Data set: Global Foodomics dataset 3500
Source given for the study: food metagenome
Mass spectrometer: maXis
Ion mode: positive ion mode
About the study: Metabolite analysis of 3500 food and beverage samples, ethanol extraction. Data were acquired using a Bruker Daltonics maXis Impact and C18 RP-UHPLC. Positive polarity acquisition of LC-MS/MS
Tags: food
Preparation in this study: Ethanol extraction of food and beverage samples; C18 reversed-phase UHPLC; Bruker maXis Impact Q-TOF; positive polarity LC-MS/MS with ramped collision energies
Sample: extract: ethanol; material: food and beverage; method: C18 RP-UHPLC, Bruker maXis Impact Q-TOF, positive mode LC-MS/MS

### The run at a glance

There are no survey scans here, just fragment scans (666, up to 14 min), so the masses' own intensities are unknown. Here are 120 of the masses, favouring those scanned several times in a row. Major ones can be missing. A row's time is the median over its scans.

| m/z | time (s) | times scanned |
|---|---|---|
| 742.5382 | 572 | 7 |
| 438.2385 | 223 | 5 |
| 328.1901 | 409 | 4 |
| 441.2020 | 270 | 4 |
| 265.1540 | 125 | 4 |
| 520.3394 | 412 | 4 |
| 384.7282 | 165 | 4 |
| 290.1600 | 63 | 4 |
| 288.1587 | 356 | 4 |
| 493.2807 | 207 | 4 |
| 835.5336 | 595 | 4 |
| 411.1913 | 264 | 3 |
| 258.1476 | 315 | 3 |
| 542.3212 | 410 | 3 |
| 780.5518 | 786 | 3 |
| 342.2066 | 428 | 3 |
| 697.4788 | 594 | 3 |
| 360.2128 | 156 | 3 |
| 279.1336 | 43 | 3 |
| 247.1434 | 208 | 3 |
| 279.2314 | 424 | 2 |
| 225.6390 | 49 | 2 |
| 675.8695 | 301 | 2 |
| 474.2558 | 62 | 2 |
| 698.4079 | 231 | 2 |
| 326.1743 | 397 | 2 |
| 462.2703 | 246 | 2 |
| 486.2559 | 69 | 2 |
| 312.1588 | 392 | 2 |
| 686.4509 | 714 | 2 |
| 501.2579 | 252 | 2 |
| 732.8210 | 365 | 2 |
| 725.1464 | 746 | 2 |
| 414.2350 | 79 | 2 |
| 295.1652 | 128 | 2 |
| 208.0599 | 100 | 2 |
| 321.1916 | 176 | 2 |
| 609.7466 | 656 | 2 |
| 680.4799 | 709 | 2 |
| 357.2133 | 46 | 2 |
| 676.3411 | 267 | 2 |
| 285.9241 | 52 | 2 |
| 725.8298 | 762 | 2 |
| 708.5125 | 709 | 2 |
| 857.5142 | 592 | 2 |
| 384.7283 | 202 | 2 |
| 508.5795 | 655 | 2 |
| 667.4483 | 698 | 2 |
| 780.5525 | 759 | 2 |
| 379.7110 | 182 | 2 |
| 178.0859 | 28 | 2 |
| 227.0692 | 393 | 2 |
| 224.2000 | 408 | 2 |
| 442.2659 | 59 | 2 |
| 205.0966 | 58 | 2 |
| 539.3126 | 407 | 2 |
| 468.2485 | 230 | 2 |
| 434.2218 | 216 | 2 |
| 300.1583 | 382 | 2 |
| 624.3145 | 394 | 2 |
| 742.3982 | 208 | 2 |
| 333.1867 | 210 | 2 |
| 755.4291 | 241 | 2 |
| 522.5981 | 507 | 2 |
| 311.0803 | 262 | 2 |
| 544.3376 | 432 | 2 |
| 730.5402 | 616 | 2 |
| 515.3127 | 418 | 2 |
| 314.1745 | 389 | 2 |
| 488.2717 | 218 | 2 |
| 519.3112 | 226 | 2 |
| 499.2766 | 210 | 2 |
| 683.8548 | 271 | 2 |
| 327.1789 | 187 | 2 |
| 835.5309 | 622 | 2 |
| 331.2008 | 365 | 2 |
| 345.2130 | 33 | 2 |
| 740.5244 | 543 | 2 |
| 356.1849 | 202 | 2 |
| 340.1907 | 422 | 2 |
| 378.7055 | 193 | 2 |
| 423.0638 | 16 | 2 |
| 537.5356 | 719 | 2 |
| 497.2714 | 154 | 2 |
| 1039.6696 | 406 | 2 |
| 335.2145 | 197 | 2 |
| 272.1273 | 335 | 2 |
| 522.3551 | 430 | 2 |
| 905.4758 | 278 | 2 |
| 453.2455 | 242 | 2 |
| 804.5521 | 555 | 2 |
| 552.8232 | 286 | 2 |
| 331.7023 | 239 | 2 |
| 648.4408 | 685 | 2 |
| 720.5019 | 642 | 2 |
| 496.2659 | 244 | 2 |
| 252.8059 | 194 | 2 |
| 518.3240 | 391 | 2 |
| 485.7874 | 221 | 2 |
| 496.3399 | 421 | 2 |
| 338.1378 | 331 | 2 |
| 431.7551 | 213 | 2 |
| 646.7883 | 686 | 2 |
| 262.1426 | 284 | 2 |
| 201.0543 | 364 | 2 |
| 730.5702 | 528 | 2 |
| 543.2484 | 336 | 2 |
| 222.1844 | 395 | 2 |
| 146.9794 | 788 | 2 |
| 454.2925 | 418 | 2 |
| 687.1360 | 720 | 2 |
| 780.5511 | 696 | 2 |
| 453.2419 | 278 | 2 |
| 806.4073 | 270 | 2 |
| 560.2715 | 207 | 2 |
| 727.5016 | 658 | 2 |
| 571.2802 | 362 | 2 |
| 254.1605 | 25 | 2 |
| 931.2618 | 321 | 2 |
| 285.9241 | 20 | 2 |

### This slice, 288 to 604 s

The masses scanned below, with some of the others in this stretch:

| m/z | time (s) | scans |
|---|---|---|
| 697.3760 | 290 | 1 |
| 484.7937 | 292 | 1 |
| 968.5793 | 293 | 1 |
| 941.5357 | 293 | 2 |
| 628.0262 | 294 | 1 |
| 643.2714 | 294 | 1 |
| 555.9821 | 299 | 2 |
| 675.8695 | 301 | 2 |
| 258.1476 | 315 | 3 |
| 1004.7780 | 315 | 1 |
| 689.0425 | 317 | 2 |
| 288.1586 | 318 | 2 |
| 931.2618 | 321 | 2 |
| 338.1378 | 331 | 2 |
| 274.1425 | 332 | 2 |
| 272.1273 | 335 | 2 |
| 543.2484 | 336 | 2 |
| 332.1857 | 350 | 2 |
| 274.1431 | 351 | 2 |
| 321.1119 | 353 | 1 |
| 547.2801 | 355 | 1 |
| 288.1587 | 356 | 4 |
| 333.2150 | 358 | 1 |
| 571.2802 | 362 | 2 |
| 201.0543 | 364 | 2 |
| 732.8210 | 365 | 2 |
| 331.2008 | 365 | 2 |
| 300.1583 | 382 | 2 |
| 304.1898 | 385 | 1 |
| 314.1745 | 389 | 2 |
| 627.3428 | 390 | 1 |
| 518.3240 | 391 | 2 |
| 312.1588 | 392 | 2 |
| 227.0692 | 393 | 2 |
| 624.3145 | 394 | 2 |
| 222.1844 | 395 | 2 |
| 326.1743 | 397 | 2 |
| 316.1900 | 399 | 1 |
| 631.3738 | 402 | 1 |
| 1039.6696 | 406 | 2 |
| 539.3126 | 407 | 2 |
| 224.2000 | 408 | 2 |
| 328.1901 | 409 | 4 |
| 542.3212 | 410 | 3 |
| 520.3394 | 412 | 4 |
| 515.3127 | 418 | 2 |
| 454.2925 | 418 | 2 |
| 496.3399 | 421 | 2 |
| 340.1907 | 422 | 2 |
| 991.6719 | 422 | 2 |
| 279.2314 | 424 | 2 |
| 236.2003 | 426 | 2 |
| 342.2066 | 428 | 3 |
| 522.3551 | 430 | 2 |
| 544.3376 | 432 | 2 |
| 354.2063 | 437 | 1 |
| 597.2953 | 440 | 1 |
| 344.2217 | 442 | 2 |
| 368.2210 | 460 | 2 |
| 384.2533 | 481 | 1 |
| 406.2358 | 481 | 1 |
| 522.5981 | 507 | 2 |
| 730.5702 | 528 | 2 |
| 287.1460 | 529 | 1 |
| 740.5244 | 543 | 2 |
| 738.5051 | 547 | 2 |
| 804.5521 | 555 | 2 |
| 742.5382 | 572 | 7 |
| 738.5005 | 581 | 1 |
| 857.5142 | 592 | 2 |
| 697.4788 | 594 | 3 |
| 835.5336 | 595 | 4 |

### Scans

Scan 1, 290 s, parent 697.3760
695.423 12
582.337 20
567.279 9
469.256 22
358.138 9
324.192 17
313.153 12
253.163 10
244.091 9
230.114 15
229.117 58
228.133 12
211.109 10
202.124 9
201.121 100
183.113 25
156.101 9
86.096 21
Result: Low-mass fragments fit 86.096 C5H12N+. Commonly read as 86.096 (leucine or isoleucine immonium), though other structures fit. No confident formula. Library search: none.

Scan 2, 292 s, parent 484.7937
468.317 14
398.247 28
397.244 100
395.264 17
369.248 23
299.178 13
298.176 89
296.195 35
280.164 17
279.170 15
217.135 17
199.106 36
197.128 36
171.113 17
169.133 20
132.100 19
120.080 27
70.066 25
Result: Low-mass fragments fit 169.133 C9H17N2O+, 120.080 C8H10N+, 70.066 C4H8N+. Commonly read as 120.080 (phenylalanine immonium), 70.066 (proline immonium), though other structures fit. No confident formula. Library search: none.

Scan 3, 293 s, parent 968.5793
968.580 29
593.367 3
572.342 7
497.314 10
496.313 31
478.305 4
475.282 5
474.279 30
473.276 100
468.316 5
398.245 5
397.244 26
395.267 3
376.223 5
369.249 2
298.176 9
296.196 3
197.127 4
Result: Tentatively CC(C)CC(NC(=O)C(Cc1ccccc1)NC(=O)C1CCCN1C(=O)C1CCCN1C(=O)C(NC(=O)C(NC(=O)C(NC(=O)C1CCCN1C(=O)C(N)C(C)O)C(C)C)C(C)C)C(C)C)C(=O)O or a related isomer (C49H77N9O11, [M+H]+). Likely class: Polypeptides.
Fragment ions: 968.580 C49H78N9O11+ precursor; 197.127 C10H17N2O2+
Possible structures for C49H77N9O11 [M+H]+ (probability): 0.38 CC(C)CC(NC(=O)C(Cc1ccccc1)NC(=O)C1CCCN1C(=O)C1CCCN1C(=O)C(NC(=O)C(NC(=O)C(NC(=O)C1CCCN1C(=O)C(N)C(C)O)C(C)C)C(C)C)C(C)C)C(=O)O; 0.62 something else

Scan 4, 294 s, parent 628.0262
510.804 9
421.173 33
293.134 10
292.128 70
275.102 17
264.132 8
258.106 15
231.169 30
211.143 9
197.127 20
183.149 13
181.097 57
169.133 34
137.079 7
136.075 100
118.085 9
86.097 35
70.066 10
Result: Low-mass fragments fit 169.133 C9H17N2O+, 118.085 C5H12NO2+, 86.097 C5H12N+, 70.066 C4H8N+. Commonly read as 86.097 (leucine or isoleucine immonium), though other structures fit. No confident formula. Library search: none.

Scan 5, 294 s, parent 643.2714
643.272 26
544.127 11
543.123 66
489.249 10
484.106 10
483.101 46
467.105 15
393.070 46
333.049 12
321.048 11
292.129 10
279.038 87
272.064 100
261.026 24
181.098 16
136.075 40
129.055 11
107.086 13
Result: Best ion formula, uncertain: C32H44NaO12+. Another ion of the same compound would help confirm this. Much of the strong signal is not assigned to this ion.

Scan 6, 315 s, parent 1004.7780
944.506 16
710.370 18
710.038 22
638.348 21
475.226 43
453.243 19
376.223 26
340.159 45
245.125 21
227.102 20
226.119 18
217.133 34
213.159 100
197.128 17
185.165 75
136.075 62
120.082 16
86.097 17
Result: Low-mass fragments fit 136.075 C8H10NO+, 86.097 C5H12N+. Commonly read as 136.075 (tyrosine immonium), 86.097 (leucine or isoleucine immonium), though other structures fit. No confident formula. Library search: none.

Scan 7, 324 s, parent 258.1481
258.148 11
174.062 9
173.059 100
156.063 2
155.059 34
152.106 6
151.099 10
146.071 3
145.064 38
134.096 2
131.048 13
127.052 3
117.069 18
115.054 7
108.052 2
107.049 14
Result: [M+H]+ of C16H19NO2; best candidate, uncertain: Coumaperine, O=C(C=CC=Cc1ccc(O)cc1)N1CCCCC1.
Fragment ions: 258.148 C16H20NO2+ precursor; 173.059 C11H9O2+; 152.106 C9H14NO+; 151.099 C9H13NO+•; 145.064 C10H9O+; 131.048 C9H7O+; 117.069 C9H9+; 115.054 C9H7+; 107.049 C7H7O+
Possible structures for C16H19NO2 [M+H]+ (probability): 0.51 Coumaperine, O=C(C=CC=Cc1ccc(O)cc1)N1CCCCC1; 0.05 5-(3-hydroxyphenyl)-1-piperidin-1-ylpenta-2,4-dien-1-one, O=C(C=CC=Cc1cccc(O)c1)N1CCCCC1; 0.44 something else

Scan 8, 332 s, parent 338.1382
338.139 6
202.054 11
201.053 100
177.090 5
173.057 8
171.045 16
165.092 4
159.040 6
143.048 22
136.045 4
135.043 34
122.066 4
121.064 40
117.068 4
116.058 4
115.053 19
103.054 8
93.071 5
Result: The ion is C20H20NO4+. Likely class: Benzodioxoles.
Fragment ions: 338.139 C20H20NO4+ precursor; 201.053 C12H9O3+; 177.090 C11H13O2+; 143.048 C10H7O+; 135.043 C8H7O2+; 121.064 C8H9O+; 115.053 C9H7+; 103.054 C8H7+

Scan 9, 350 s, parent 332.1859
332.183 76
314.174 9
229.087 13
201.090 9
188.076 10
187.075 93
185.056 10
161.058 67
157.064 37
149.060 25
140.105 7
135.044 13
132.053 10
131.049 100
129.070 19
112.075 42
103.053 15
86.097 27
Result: The ion is C19H26NO4+. Likely class: Benzodioxoles.
Fragment ions: 332.183 C19H26NO4+ precursor; 314.174 C19H24NO3+; 201.090 C13H13O2+; 187.075 C12H11O2+; 161.058 C10H9O2+; 157.064 C11H9O+; 149.060 C9H9O2+; 140.105 C8H14NO+; 135.044 C8H7O2+; 131.049 C9H7O+; 129.070 C10H9+; 112.075 C6H10NO+; 103.053 C8H7+; 86.097 C5H12N+

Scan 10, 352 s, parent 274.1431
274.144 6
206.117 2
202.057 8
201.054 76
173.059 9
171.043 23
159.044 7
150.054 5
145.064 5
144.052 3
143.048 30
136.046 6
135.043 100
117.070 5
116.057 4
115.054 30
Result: [M+H]+, C16H19NO3, CC(C)CNC(=O)C=CC=Cc1ccc2c(c1)OCO2, Piperlonguminine [level 2].
Fragment ions: 274.144 C16H20NO3+ precursor; 206.117 C12H16NO2+; 201.054 C12H9O3+ from *C(=O)C=CC=Cc1ccc2c(c1)OCO2; 173.059 C11H9O2+ from *C=CC=Cc1ccc2c(c1)OCO2; 171.043 C11H7O2+; 159.044 C10H7O2+; 150.054 C8H8NO2+; 145.064 C10H9O+; 143.048 C10H7O+; 135.043 C8H7O2+; 117.070 C9H9+; 115.054 C9H7+

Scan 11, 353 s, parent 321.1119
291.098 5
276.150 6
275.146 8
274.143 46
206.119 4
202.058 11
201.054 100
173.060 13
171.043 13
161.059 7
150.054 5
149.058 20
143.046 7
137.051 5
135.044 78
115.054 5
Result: The ion is C20H17O4+. This scan alone may not settle the call.
Fragment ions: 201.054 C12H9O3+; 173.060 C11H9O2+; 171.043 C11H7O2+; 161.059 C10H9O2+; 149.058 C9H9O2+; 135.044 C8H7O2+; 115.054 C9H7+

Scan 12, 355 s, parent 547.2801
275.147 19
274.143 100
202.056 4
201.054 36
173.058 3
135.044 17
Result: Comes out with scan 10, and together they fit one molecule, C16H19NO3, as [M+H]+ there and [2M+H]+ here. That would make the ion C32H39N2O6+.
Fragment ions: 274.143 C16H20NO3+; 201.054 C12H9O3+; 135.044 C8H7O2+

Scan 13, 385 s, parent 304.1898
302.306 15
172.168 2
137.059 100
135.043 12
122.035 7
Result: Best ion formula, uncertain: C18H26NO3+.
Fragment ions: 137.059 C8H9O2+; 135.043 C8H7O2+

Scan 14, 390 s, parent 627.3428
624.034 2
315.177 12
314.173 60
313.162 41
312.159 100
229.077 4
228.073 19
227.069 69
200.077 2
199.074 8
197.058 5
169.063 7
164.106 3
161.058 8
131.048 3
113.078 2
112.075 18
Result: The ion is C38H47N2O6+.
Fragment ions: 314.173 C19H24NO3+; 312.159 C19H22NO3+; 227.069 C14H11O3+; 199.074 C13H11O2+; 197.058 C13H9O2+; 169.063 C12H9O+; 161.058 C10H9O2+; 112.075 C6H10NO+

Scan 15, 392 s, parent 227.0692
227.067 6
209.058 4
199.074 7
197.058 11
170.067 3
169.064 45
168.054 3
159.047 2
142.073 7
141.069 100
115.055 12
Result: The ion is C14H11O3+.
Fragment ions: 227.067 C14H11O3+ precursor; 199.074 C13H11O2+; 197.058 C13H9O2+; 169.064 C12H9O+; 141.069 C11H9+

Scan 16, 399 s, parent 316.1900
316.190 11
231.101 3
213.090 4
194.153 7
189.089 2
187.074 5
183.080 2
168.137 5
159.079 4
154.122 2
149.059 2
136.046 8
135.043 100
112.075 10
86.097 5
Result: Tentative: piperettine (C19H25NO3, [M+H]+), c12cc(C=CCCCCC(=O)N3CCCCC3)ccc1OCO2, or a close isomer. (Benzodioxoles).
Fragment ions: 316.190 C19H26NO3+ precursor; 231.101 C14H15O3+; 194.153 C12H20NO+; 189.089 C12H13O2+; 187.074 C12H11O2+; 135.043 C8H7O2+; 112.075 C6H10NO+

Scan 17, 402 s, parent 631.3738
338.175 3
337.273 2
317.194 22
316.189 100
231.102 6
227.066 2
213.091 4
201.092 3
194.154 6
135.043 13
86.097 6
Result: Appears at about the same time as scan 16, and together they fit one molecule, C19H25NO3, as [M+H]+ there and [2M+H]+ here. So this ion is probably C38H51N2O6+.
Fragment ions: 316.189 C19H26NO3+; 231.102 C14H15O3+; 213.091 C14H13O2+; 194.154 C12H20NO+; 135.043 C8H7O2+; 86.097 C5H12N+

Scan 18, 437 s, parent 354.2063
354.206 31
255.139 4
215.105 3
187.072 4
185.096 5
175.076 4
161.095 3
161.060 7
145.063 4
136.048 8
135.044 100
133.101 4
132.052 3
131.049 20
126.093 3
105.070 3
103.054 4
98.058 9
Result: The ion is C22H28NO3+. Likely class: Benzodioxoles.
Fragment ions: 354.206 C22H28NO3+ precursor; 185.096 C13H13O+; 135.044 C8H7O2+; 131.049 C9H7O+; 103.054 C8H7+

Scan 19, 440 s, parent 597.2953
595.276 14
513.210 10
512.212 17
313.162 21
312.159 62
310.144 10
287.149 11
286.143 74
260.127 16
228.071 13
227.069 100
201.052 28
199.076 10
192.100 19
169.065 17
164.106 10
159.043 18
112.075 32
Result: Ion C36H41N2O6+, likely [M+H]+ of C36H40N2O6; structure open.
Fragment ions: 513.210 C31H31NO6+•; 312.159 C19H22NO3+; 310.144 C19H20NO3+; 286.143 C17H20NO3+; 260.127 C15H18NO3+; 227.069 C14H11O3+; 199.076 C13H11O2+; 169.065 C12H9O+; 164.106 C10H14NO+; 159.043 C10H7O2+; 112.075 C6H10NO+
Possible structures for C36H40N2O6 [M+H]+ (probability): 0.07 O=C(C1C=CC(C=Cc2ccc3c(c2)OCO3)C(C=Cc2ccc3c(c2)OCO3)C1C(=O)N1CCCCC1)N1CCCCC1; 0.05 Pipercyclobutanamide B, O=C(C=CC1C(C=CC=Cc2ccc3c(c2)OCO3)C(C(=O)N2CCCCC2)C1c1ccc2c(c1)OCO2)N1CCCCC1; 0.04 O=C(C=CC1C(C=Cc2ccc3c(c2)OCO3)C(C=Cc2ccc3c(c2)OCO3)C1C(=O)N1CCCCC1)N1CCCCC1; 0.04 O=C(C=CC1C(C=Cc2ccc3c(c2)OCO3)C(C=CC(=O)N2CCCCC2)C1c1ccc2c(c1)OCO2)N1CCCCC1 (in silico); 0.80 something else

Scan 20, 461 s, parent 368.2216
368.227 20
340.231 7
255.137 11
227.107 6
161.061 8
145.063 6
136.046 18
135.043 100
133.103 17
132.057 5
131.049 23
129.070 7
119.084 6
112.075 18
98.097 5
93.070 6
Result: The ion is C23H30NO3+. Likely class: Benzodioxoles.
Fragment ions: 255.137 C17H19O2+; 135.043 C8H7O2+; 131.049 C9H7O+; 129.070 C10H9+; 112.075 C6H10NO+; 98.097 C6H12N+; 93.070 C7H9+

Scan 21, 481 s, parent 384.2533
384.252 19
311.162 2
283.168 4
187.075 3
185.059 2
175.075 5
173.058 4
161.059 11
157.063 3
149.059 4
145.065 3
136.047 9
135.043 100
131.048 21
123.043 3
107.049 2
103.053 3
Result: Putatively guineensine (C24H33NO3, [M+H]+): CC(C)CNC(=O)C=CC=CCCCCCCC=Cc1ccc2c(c1)OCO2 Chain isomers are possible.
Fragment ions: 384.252 C24H34NO3+ precursor; 283.168 C19H23O2+; 187.075 C12H11O2+; 185.059 C12H9O2+; 175.075 C11H11O2+; 173.058 C11H9O2+; 161.059 C10H9O2+; 157.063 C11H9O+; 149.059 C9H9O2+; 145.065 C10H9O+; 135.043 C8H7O2+; 131.048 C9H7O+; 123.043 C7H7O2+; 107.049 C7H7O+; 103.053 C8H7+

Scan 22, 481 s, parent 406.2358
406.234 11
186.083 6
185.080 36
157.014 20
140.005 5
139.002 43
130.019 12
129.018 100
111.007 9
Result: Appears at about the same time as scan 21, and the two masses fit one molecule, C24H33NO3, as [M+H]+ there and [M+Na]+ here. [M+Na]+ of C24H33NO3; probably guineensine, CC(C)CNC(=O)C=CC=CCCCCCCC=Cc1ccc2c(c1)OCO2 or a near isomer. Another ion of the same compound would help confirm this.
Fragment ions: 406.234 C24H33NNaO3+ precursor; 185.080 C10H12NNaO+•; 157.014 C7H4NNaO2+•; 129.018 C6H4NNaO+•; 111.007 C5H3O3+

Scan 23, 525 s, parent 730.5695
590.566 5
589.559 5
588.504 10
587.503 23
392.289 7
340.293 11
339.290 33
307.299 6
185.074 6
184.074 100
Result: The ion is C41H81NO7P+. This scan alone may not settle the call.

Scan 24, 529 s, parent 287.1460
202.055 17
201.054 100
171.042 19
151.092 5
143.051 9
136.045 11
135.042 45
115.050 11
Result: Best ion formula, uncertain: C17H20NO3+. What was isolated is the M+1 isotope of that ion.

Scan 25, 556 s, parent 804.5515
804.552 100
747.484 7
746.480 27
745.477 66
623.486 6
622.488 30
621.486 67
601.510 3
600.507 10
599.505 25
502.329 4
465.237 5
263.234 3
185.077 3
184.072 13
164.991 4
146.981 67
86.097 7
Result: Tentatively the lipid PC 36:4 (C44H80NO8P, [M+Na]+).
Fragment ions: 804.552 C44H80NNaO8P+ precursor; 745.477 C41H71NaO8P+; 502.329 C26H49NO6P+; 263.234 C16H32NaO+; 164.991 C2H7NaO5P+; 146.981 C2H5NaO4P+; 86.097 C5H12N+

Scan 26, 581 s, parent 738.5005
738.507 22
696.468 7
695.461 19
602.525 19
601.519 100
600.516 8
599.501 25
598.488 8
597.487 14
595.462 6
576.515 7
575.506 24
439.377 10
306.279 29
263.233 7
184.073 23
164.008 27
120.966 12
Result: Best ion formula, uncertain: C39H74NNaO8P+. Likely class: Glycerophospholipids.
Fragment ions: 695.461 C37H69NaO8P+; 598.488 C33H70NNaO4P+; 439.377 C27H51O4+; 306.279 C20H36NO+; 263.233 C16H32NaO+; 164.008 C2H8NNaO4P+

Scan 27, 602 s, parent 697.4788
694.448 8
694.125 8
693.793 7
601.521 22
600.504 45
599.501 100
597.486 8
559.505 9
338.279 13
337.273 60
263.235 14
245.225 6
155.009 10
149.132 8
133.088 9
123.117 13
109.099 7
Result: Tentatively the lipid PA 36:4 (C39H69O8P, [M+H]+).
Fragment ions: 599.501 C39H67O4+; 597.486 C39H65O4+; 559.505 C37H67O3+; 337.273 C21H37O3+; 263.235 C18H31O+; 245.225 C18H29+; 149.132 C11H17+; 123.117 C9H15+

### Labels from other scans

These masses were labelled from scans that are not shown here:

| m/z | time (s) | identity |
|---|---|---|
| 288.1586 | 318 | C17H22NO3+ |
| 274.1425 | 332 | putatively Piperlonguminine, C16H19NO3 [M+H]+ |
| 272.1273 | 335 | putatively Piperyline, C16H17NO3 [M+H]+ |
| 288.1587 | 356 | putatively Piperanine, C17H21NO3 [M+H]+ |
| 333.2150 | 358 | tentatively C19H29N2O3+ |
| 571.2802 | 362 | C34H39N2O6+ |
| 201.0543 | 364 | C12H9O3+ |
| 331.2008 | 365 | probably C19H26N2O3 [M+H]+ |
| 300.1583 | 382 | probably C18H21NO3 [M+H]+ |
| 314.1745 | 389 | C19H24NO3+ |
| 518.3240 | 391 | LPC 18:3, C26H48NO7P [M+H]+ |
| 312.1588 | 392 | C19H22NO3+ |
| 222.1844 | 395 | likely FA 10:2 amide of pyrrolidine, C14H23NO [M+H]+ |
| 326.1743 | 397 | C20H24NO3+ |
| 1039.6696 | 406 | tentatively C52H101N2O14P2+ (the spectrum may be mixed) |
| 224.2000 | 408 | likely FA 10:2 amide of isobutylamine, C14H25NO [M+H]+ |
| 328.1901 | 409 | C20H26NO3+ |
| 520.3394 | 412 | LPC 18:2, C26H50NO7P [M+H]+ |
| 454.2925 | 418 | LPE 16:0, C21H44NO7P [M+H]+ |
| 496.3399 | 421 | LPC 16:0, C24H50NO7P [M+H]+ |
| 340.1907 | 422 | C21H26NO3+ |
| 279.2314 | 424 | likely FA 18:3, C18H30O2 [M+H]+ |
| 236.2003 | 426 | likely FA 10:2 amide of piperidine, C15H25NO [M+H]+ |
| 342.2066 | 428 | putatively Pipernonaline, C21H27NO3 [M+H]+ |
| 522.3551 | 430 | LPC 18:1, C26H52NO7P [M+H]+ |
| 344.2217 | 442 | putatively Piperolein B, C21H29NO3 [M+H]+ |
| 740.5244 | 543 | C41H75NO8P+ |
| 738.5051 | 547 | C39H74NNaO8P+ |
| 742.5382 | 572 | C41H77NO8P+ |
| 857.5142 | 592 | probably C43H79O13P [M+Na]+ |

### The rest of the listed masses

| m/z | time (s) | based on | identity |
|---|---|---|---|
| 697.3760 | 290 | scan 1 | unlabelled |
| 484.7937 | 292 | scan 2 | unlabelled |
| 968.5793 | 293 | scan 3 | tentatively CC(C)CC(NC(=O)C(Cc1ccccc1)NC(=O)C1CCCN1C(=O)C1CCCN1C(=O)C(NC(=O)C(NC(=O)C(NC(=O)C1CCCN1C(=O)C(N)C(C)O)C(C)C)C(C)C)C(C)C)C(=O)O or an isomer, C49H77N9O11 [M+H]+ |
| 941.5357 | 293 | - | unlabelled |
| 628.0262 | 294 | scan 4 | unlabelled |
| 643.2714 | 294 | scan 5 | tentatively C32H44NaO12+ (the spectrum may be mixed) |
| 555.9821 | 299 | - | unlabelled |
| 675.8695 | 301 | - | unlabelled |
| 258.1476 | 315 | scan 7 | tentatively Coumaperine, C16H19NO2 [M+H]+ |
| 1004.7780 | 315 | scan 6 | unlabelled |
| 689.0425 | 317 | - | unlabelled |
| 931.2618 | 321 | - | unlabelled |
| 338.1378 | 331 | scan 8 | C20H20NO4+ |
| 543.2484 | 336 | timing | probably [2M+H]+ of the molecule that gives 272.1273 (putatively Piperyline) |
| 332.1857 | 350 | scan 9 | C19H26NO4+ |
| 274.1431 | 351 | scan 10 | putatively Piperlonguminine, C16H19NO3 [M+H]+ |
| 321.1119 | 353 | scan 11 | probably C20H17O4+ |
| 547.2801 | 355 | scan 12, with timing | probably [2M+H]+ of the molecule that gives 274.1431 (putatively Piperlonguminine) |
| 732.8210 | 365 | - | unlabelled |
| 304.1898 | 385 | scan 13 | tentatively C18H26NO3+ |
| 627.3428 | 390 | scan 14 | C38H47N2O6+ |
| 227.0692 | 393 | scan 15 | C14H11O3+ |
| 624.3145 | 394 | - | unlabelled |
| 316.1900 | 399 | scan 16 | tentatively piperettine or an isomer, C19H25NO3 [M+H]+ |
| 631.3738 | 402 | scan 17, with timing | probably [2M+H]+ of the molecule that gives 316.1900 (tentatively piperettine or an isomer) |
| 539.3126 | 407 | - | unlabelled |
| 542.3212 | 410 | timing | probably [M+Na]+ of the molecule that gives 520.3394 (LPC 18:2) |
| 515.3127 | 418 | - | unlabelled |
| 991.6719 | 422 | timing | probably [2M+H]+ of the molecule that gives 496.3399 (LPC 16:0) |
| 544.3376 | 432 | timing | probably [M+Na]+ of the molecule that gives 522.3551 (LPC 18:1) |
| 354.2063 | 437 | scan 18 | C22H28NO3+ |
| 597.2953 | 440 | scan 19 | probably C36H40N2O6 [M+H]+ |
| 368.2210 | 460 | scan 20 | C23H30NO3+ |
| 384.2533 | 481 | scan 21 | putatively guineensine or an isomer, C24H33NO3 [M+H]+ |
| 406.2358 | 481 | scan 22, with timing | probably [M+Na]+ of the molecule that gives 384.2533 (putatively guineensine or an isomer) |
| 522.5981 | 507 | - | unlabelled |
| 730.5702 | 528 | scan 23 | probably C41H81NO7P+ |
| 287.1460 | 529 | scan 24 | perhaps an isotope peak of C17H20NO3+ |
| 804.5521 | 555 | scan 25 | tentatively PC 36:4, C44H80NO8P [M+Na]+ |
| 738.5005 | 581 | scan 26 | tentatively C39H74NNaO8P+ |
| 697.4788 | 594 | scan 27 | tentatively PA 36:4, C39H69O8P [M+H]+ |
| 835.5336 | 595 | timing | probably [M+H]+ of the molecule that gives 857.5142 (C43H79O13P) |

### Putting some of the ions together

- At 335 s, 2 masses probably come from one molecule, putatively Piperyline (C16H17NO3): 272.1273 [M+H]+ and 543.2484 [2M+H]+.
- At 351 s, 2 masses probably come from one molecule, putatively Piperlonguminine (C16H19NO3): 274.1431 [M+H]+ and 547.2801 [2M+H]+.
- At 399 s, 2 masses probably come from one molecule, tentatively piperettine or an isomer (C19H25NO3): 316.1900 [M+H]+ and 631.3738 [2M+H]+.
- At 412 s, 2 masses probably come from one molecule, LPC 18:2 (C26H50NO7P): 520.3394 [M+H]+ and 542.3212 [M+Na]+.
- At 421 s, 2 masses probably come from one molecule, LPC 16:0 (C24H50NO7P): 496.3399 [M+H]+ and 991.6719 [2M+H]+.
- At 430 s, 2 masses probably come from one molecule, LPC 18:1 (C26H52NO7P): 522.3551 [M+H]+ and 544.3376 [M+Na]+.
- At 481 s, 2 masses probably come from one molecule, putatively guineensine or an isomer (C24H33NO3): 384.2533 [M+H]+ and 406.2358 [M+Na]+.
- At 592 s, 2 masses probably come from one molecule, C43H79O13P: 857.5142 [M+Na]+ and 835.5336 [M+H]+.